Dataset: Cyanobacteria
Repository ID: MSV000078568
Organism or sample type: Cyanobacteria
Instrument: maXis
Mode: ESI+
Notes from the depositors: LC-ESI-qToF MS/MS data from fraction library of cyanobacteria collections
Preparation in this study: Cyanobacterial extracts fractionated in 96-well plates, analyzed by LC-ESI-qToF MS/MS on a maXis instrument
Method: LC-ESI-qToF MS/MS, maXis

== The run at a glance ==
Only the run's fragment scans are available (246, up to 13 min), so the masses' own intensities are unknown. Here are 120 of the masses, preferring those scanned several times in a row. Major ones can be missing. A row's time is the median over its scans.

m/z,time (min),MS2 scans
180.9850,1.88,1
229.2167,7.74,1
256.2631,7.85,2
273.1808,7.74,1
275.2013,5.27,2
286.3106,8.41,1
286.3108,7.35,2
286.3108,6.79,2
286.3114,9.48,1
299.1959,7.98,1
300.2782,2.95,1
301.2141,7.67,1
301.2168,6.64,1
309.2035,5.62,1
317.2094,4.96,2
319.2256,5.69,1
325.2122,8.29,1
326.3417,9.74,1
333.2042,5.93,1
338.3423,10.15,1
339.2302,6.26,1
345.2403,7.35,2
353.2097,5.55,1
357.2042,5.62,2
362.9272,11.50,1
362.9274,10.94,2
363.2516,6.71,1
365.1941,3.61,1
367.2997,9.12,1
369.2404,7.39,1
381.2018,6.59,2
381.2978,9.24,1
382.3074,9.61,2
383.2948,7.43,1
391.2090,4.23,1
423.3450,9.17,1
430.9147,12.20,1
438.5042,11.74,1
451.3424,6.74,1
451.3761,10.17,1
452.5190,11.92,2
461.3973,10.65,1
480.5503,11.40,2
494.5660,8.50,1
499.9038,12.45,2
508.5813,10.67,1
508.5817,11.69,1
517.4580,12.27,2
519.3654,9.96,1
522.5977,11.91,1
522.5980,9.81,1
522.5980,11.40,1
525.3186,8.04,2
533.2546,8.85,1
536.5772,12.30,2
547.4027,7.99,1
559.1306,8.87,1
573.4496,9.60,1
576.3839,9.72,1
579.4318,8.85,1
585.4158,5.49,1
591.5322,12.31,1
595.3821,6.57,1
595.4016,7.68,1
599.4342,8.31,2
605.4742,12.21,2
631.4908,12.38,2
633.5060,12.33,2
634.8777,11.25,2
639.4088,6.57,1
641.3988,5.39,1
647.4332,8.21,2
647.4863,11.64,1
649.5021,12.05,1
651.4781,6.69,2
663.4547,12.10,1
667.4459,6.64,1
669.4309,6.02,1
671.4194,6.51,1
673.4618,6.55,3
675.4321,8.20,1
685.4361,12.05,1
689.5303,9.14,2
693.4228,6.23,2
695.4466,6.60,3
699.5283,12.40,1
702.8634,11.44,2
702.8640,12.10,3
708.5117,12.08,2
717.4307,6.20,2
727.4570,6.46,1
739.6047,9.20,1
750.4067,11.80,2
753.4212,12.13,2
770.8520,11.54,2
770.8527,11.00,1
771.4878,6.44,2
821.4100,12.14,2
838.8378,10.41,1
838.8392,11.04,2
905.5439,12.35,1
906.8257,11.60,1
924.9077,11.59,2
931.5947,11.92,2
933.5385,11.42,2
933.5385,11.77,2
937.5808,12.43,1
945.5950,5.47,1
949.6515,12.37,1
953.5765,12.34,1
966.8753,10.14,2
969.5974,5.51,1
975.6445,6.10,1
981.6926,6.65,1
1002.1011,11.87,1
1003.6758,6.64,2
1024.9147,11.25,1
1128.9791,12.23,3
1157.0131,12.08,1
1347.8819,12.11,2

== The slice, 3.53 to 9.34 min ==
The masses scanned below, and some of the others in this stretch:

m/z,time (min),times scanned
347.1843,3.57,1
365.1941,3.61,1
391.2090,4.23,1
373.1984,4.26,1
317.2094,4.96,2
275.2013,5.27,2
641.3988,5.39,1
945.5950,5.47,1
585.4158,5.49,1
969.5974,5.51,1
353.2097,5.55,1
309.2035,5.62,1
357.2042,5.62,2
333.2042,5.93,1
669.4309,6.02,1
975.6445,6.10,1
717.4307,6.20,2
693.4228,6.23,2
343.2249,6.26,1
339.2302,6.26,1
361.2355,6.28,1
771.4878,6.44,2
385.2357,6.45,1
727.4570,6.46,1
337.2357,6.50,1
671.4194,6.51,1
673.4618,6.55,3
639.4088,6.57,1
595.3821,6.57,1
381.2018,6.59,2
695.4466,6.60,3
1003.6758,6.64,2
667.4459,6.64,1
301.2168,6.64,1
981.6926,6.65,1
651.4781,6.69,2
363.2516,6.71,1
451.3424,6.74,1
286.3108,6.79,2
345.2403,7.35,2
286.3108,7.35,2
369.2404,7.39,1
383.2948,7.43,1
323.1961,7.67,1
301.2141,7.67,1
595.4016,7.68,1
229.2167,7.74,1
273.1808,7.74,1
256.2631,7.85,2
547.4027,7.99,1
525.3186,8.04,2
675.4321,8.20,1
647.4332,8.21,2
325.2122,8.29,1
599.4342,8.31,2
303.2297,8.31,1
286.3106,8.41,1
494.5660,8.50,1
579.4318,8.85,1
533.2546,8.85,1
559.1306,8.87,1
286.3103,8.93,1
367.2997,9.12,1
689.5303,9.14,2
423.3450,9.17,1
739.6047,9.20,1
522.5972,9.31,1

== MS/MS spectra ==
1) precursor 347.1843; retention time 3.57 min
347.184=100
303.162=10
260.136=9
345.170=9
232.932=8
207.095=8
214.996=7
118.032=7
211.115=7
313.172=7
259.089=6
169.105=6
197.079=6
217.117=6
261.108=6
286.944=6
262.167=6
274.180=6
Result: Tentative composition C20H27O5+. A better scan would help confirm this.

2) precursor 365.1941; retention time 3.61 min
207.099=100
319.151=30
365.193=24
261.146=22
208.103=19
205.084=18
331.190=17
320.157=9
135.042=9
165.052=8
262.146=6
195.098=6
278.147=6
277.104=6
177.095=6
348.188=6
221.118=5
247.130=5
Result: C18H30NaO6+; most likely C18H30O6 as [M+Na]+. No structure assigned. A better scan would help confirm this. Confidence 0.88.
Peaks: 135.042: C6H8NaO2+; 165.052: C7H10NaO3+; 195.098: C9H16NaO3+ (C9H14O3 lost); 205.084: C10H14NaO3+ (C8H16O3 lost); 221.118: C13H17O3+; 247.130: C13H20NaO3+ (C5H10O3 lost); 277.104: C13H18NaO5+ (C5H12O lost); 319.151: C16H24NaO5+ (C2H6O lost)

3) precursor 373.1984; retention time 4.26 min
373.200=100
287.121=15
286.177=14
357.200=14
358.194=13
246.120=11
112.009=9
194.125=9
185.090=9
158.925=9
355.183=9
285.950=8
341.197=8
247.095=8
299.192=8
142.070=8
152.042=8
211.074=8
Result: Tentative composition C20H30NaO5+. A better scan would help confirm this.

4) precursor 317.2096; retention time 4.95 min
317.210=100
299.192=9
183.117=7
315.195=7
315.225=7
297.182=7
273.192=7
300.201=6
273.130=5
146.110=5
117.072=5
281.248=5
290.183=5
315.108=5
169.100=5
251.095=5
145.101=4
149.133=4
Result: Tentative composition C20H29O3+. A better scan would help confirm this.

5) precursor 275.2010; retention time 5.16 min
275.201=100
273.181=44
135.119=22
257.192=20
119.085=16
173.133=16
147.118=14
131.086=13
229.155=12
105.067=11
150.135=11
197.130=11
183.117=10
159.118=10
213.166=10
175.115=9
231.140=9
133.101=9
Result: Tentative composition C18H27O2+. Confidence 0.87.
Peaks: 119.085: C9H11+ (C9H16O2 lost); 131.086: C10H11+ (C8H16O2 lost); 133.101: C10H13+ (C8H14O2 lost); 135.119: C10H15+ (C8H12O2 lost); 147.118: C11H15+ (C7H12O2 lost); 159.118: C12H15+ (C6H12O2 lost); 173.133: C13H17+ (C5H10O2 lost); 197.130: C15H17+; 213.166: C16H21+ (C2H6O2 lost); 231.140: C15H19O2+ (C3H8 lost); 257.192: C18H25O+ (H2O lost); 275.201: precursor
Structure candidates for C18H26O2 [M+H]+, most likely first: Nandrolone, CC12CCC3C4CCC(=O)C=C4CCC3C1CCC2O: 10%; none of these: 90%

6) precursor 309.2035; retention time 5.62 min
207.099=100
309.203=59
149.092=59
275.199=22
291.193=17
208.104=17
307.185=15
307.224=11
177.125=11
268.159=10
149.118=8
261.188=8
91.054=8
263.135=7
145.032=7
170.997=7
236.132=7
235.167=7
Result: C16H30NaO4+; most likely C16H30O4 as [M+Na]+. No structure assigned. A better scan would help confirm this. Confidence 0.74.
Peaks: 91.054: C7H7+; 149.092: C8H14NaO+ (C8H16O3 lost); 149.118: C7H17O3+ (C9H13NaO lost); 177.125: C10H18NaO+ (C6H12O3 lost); 207.099: C10H16NaO3+ (C6H14O lost); 291.193: C16H28NaO3+ (H2O lost); 309.203: precursor

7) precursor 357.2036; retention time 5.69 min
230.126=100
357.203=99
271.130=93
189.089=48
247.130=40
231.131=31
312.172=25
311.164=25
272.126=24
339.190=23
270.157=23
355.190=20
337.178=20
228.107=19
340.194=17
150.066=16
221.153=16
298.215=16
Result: Tentative composition C20H30NaO4+. A better scan would help confirm this. Confidence 0.77.
Peaks: 247.130: C13H20NaO3+ (C7H10O lost); 311.164: C18H24NaO3+ (C2H6O lost); 339.190: C20H28NaO3+ (H2O lost); 357.203: precursor

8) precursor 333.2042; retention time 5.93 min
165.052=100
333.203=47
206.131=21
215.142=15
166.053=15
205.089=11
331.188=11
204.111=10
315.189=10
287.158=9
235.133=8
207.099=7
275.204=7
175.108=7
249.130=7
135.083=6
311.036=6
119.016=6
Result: C18H30NaO4+; most likely C18H30O4 as [M+Na]+. No structure assigned. A better scan would help confirm this. Confidence 0.79.
Peaks: 165.052: C7H10NaO3+ (C11H20O lost); 175.108: C10H16NaO+ (C8H14O3 lost); 287.158: C16H24NaO3+ (C2H6O lost); 333.203: precursor

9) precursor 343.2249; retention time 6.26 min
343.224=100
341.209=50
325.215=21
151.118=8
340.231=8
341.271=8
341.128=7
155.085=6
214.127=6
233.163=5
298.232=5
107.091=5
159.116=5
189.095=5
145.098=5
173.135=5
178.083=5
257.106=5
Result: Tentative composition C20H32NaO3+. This ion alone may not settle the call.

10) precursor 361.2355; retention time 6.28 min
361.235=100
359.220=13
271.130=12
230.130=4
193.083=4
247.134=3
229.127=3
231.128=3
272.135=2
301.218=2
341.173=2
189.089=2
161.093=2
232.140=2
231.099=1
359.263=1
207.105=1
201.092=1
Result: Tentative composition C22H33O4+. A better scan would help confirm this.

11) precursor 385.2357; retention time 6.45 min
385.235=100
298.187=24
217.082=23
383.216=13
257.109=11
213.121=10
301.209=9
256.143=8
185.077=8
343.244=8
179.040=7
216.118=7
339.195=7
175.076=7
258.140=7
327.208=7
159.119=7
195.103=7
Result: Tentative composition C24H33O4+. A better scan would help confirm this.

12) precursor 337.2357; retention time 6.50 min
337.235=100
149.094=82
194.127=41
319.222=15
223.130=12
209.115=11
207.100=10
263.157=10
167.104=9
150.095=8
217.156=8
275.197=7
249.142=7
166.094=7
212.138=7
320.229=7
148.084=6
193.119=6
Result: Tentatively the lipid FA 18:1;O2 (C18H34O4, [M+Na]+). Confidence 0.51.
Peaks: 149.094: C8H14NaO+ (C10H20O3 lost); 167.104: C8H16NaO2+ (C10H18O2 lost); 193.119: C10H18NaO2+ (C8H16O2 lost); 207.100: C10H16NaO3+ (C8H18O lost); 209.115: C10H18NaO3+ (C8H16O lost); 223.130: C11H20NaO3+ (C7H14O lost); 275.197: C16H28NaO2+ (C2H6O2 lost); 319.222: C18H32NaO3+ (H2O lost); 337.235: precursor

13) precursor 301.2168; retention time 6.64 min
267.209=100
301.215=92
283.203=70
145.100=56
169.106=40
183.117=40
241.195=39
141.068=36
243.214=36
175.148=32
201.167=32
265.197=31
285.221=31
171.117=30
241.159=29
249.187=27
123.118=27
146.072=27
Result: The ion is C20H29O2+. Confidence 0.98.
Peaks: 123.118: C9H15+ (C11H14O2 lost); 141.068: C11H9+ (C9H20O2 lost); 145.100: C11H13+ (C9H16O2 lost); 171.117: C13H15+ (C7H14O2 lost); 175.148: C13H19+ (C7H10O2 lost); 183.117: C14H15+ (C6H14O2 lost); 241.159: C17H21O+ (C3H8O lost); 241.195: C18H25+ (C2H4O2 lost); 249.187: C16H25O2+ (C4H4 lost); 265.197: C20H25+ (2 H2O lost); 283.203: C20H27O+ (H2O lost); 301.215: precursor

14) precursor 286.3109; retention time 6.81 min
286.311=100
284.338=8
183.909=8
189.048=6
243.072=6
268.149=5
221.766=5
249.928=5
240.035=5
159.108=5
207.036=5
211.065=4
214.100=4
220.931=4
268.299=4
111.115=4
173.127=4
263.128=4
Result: Tentative composition C18H40NO+. A better scan would help confirm this.

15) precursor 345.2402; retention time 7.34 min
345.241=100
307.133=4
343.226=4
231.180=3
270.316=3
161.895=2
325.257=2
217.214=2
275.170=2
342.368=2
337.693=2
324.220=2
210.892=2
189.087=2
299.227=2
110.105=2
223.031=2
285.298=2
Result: Tentative composition C22H33O3+. A better scan would help confirm this.

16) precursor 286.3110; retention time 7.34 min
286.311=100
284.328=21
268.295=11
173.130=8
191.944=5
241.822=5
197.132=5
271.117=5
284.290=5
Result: Tentative composition C18H40NO+. A better scan would help confirm this.

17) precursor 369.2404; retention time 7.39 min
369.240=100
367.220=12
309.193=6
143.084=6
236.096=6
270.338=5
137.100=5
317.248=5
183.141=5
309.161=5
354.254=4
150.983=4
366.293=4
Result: Tentative composition C22H34NaO3+. A better scan would help confirm this.

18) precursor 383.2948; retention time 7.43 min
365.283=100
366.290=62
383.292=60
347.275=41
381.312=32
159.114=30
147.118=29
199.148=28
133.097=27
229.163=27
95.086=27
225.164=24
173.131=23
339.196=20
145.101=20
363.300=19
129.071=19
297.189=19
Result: Tentative composition C26H39O2+. Confidence 0.84.
Peaks: 95.086: C7H11+; 129.071: C10H9+; 145.101: C11H13+; 147.118: C11H15+; 173.131: C13H17+; 199.148: C15H19+ (C11H20O2 lost); 225.164: C17H21+ (C9H18O2 lost); 347.275: C26H35+ (2 H2O lost); 365.283: C26H37O+ (H2O lost); 383.292: precursor

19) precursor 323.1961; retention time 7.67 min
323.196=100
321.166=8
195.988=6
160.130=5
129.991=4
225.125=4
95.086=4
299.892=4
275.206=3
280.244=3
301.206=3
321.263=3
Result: Tentative composition C20H28NaO2+. This ion alone may not settle the call.

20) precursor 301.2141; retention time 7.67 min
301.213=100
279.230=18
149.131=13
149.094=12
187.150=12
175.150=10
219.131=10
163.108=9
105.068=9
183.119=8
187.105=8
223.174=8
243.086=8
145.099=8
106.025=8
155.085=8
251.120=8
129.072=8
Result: Tentative composition C18H30NaO2+. This ion alone may not settle the call. Confidence 0.61.
Peaks: 163.108: C9H16NaO+ (C9H14O lost); 175.150: C13H19+ (C5H11NaO2 lost); 187.150: C14H19+; 301.213: precursor

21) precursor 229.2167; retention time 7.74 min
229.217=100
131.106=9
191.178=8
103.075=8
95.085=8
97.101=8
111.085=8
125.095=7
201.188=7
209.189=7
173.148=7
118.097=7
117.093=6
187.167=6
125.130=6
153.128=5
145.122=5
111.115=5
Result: The ion is C14H29O2+.

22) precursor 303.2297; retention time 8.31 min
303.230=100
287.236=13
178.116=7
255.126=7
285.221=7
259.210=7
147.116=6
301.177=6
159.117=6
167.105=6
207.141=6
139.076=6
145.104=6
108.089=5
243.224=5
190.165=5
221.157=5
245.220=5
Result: Tentative composition C20H31O2+.

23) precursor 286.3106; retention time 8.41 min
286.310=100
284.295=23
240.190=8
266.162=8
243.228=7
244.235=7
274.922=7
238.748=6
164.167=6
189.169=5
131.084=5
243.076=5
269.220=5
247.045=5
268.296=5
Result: Tentative composition C18H40NO+.

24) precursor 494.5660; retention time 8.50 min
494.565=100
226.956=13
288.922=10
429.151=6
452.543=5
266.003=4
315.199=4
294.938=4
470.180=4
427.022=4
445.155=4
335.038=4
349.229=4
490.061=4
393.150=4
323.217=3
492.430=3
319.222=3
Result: Tentative composition C34H72N+. May be an in-source fragment.

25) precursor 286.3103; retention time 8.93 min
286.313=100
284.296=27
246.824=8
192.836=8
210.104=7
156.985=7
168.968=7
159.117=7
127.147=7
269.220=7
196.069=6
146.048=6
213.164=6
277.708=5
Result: The ion is C18H40NO+. A better scan would help confirm this.

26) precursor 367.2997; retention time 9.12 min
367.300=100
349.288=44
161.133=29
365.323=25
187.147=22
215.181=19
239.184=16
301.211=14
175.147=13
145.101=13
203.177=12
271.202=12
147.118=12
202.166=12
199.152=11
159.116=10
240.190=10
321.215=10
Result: Tentative composition C26H39O+. Confidence 0.64.
Peaks: 145.101: C11H13+; 147.118: C11H15+; 159.116: C12H15+; 161.133: C12H17+; 175.147: C13H19+ (C13H20O lost); 187.147: C14H19+ (C12H20O lost); 203.177: C15H23+ (C11H16O lost); 215.181: C16H23+ (C10H16O lost); 349.288: C26H37+ (H2O lost); 367.300: precursor

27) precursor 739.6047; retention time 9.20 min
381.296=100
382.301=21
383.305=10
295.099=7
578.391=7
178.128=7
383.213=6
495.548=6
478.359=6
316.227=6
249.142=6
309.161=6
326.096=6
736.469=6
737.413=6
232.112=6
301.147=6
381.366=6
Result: Tentative composition C42H84NaO8+. A better scan would help confirm this. Confidence 0.87.
Peaks: 495.548: C34H71O+

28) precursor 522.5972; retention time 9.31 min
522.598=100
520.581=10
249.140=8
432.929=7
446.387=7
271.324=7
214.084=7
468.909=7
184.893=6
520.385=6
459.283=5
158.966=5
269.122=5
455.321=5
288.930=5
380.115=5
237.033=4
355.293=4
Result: Tentative composition C36H76N+.

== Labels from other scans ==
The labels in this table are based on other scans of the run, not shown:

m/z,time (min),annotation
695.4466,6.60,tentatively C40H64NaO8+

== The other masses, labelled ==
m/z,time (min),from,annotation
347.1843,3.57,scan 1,tentatively C20H27O5+
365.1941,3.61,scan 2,probably C18H30O6 [M+Na]+
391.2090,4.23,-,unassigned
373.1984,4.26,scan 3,tentatively C20H30NaO5+
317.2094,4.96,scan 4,tentatively C20H29O3+
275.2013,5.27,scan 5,tentatively C18H27O2+
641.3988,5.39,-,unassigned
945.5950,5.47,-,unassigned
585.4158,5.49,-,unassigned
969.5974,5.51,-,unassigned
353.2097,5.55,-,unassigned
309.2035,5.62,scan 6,probably C16H30O4 [M+Na]+
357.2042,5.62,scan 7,tentatively C20H30NaO4+
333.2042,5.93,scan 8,probably C18H30O4 [M+Na]+
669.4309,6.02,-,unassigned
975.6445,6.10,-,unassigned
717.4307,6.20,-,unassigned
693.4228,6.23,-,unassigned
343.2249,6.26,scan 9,tentatively C20H32NaO3+
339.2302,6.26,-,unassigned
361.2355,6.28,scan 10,tentatively C22H33O4+
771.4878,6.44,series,"likely an ethoxylated polymer, one of a series 44.026 Da apart in neutral mass"
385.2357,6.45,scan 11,tentatively C24H33O4+
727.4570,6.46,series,"likely an ethoxylated polymer, one of a series 44.026 Da apart in neutral mass"
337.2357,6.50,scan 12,"tentatively FA 18:1;O2, C18H34O4 [M+Na]+"
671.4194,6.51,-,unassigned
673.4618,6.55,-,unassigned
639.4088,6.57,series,"likely an ethoxylated polymer, one of a series 44.026 Da apart in neutral mass"
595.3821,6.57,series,"likely an ethoxylated polymer, one of a series 44.026 Da apart in neutral mass"
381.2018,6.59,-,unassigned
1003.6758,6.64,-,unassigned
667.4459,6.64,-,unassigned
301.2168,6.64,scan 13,C20H29O2+
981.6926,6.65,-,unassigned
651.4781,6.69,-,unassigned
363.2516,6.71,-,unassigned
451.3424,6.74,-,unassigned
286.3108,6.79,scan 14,tentatively C18H40NO+
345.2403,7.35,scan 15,tentatively C22H33O3+
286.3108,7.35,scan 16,tentatively C18H40NO+
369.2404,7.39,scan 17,tentatively C22H34NaO3+
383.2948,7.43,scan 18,tentatively C26H39O2+
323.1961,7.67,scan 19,tentatively C20H28NaO2+
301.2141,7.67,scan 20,tentatively C18H30NaO2+
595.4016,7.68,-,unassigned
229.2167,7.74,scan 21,probably C14H29O2+
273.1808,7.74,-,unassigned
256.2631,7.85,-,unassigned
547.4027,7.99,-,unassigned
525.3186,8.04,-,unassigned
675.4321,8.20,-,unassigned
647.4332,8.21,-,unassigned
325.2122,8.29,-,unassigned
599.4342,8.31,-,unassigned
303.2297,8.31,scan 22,tentatively C20H31O2+
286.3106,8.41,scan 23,tentatively C18H40NO+
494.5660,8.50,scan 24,tentatively C34H72N+
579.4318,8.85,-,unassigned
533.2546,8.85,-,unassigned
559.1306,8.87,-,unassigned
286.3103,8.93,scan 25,probably C18H40NO+
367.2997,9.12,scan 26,tentatively C26H39O+
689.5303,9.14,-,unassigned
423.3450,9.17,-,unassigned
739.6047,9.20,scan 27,tentatively C42H84NaO8+
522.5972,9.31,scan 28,tentatively C36H76N+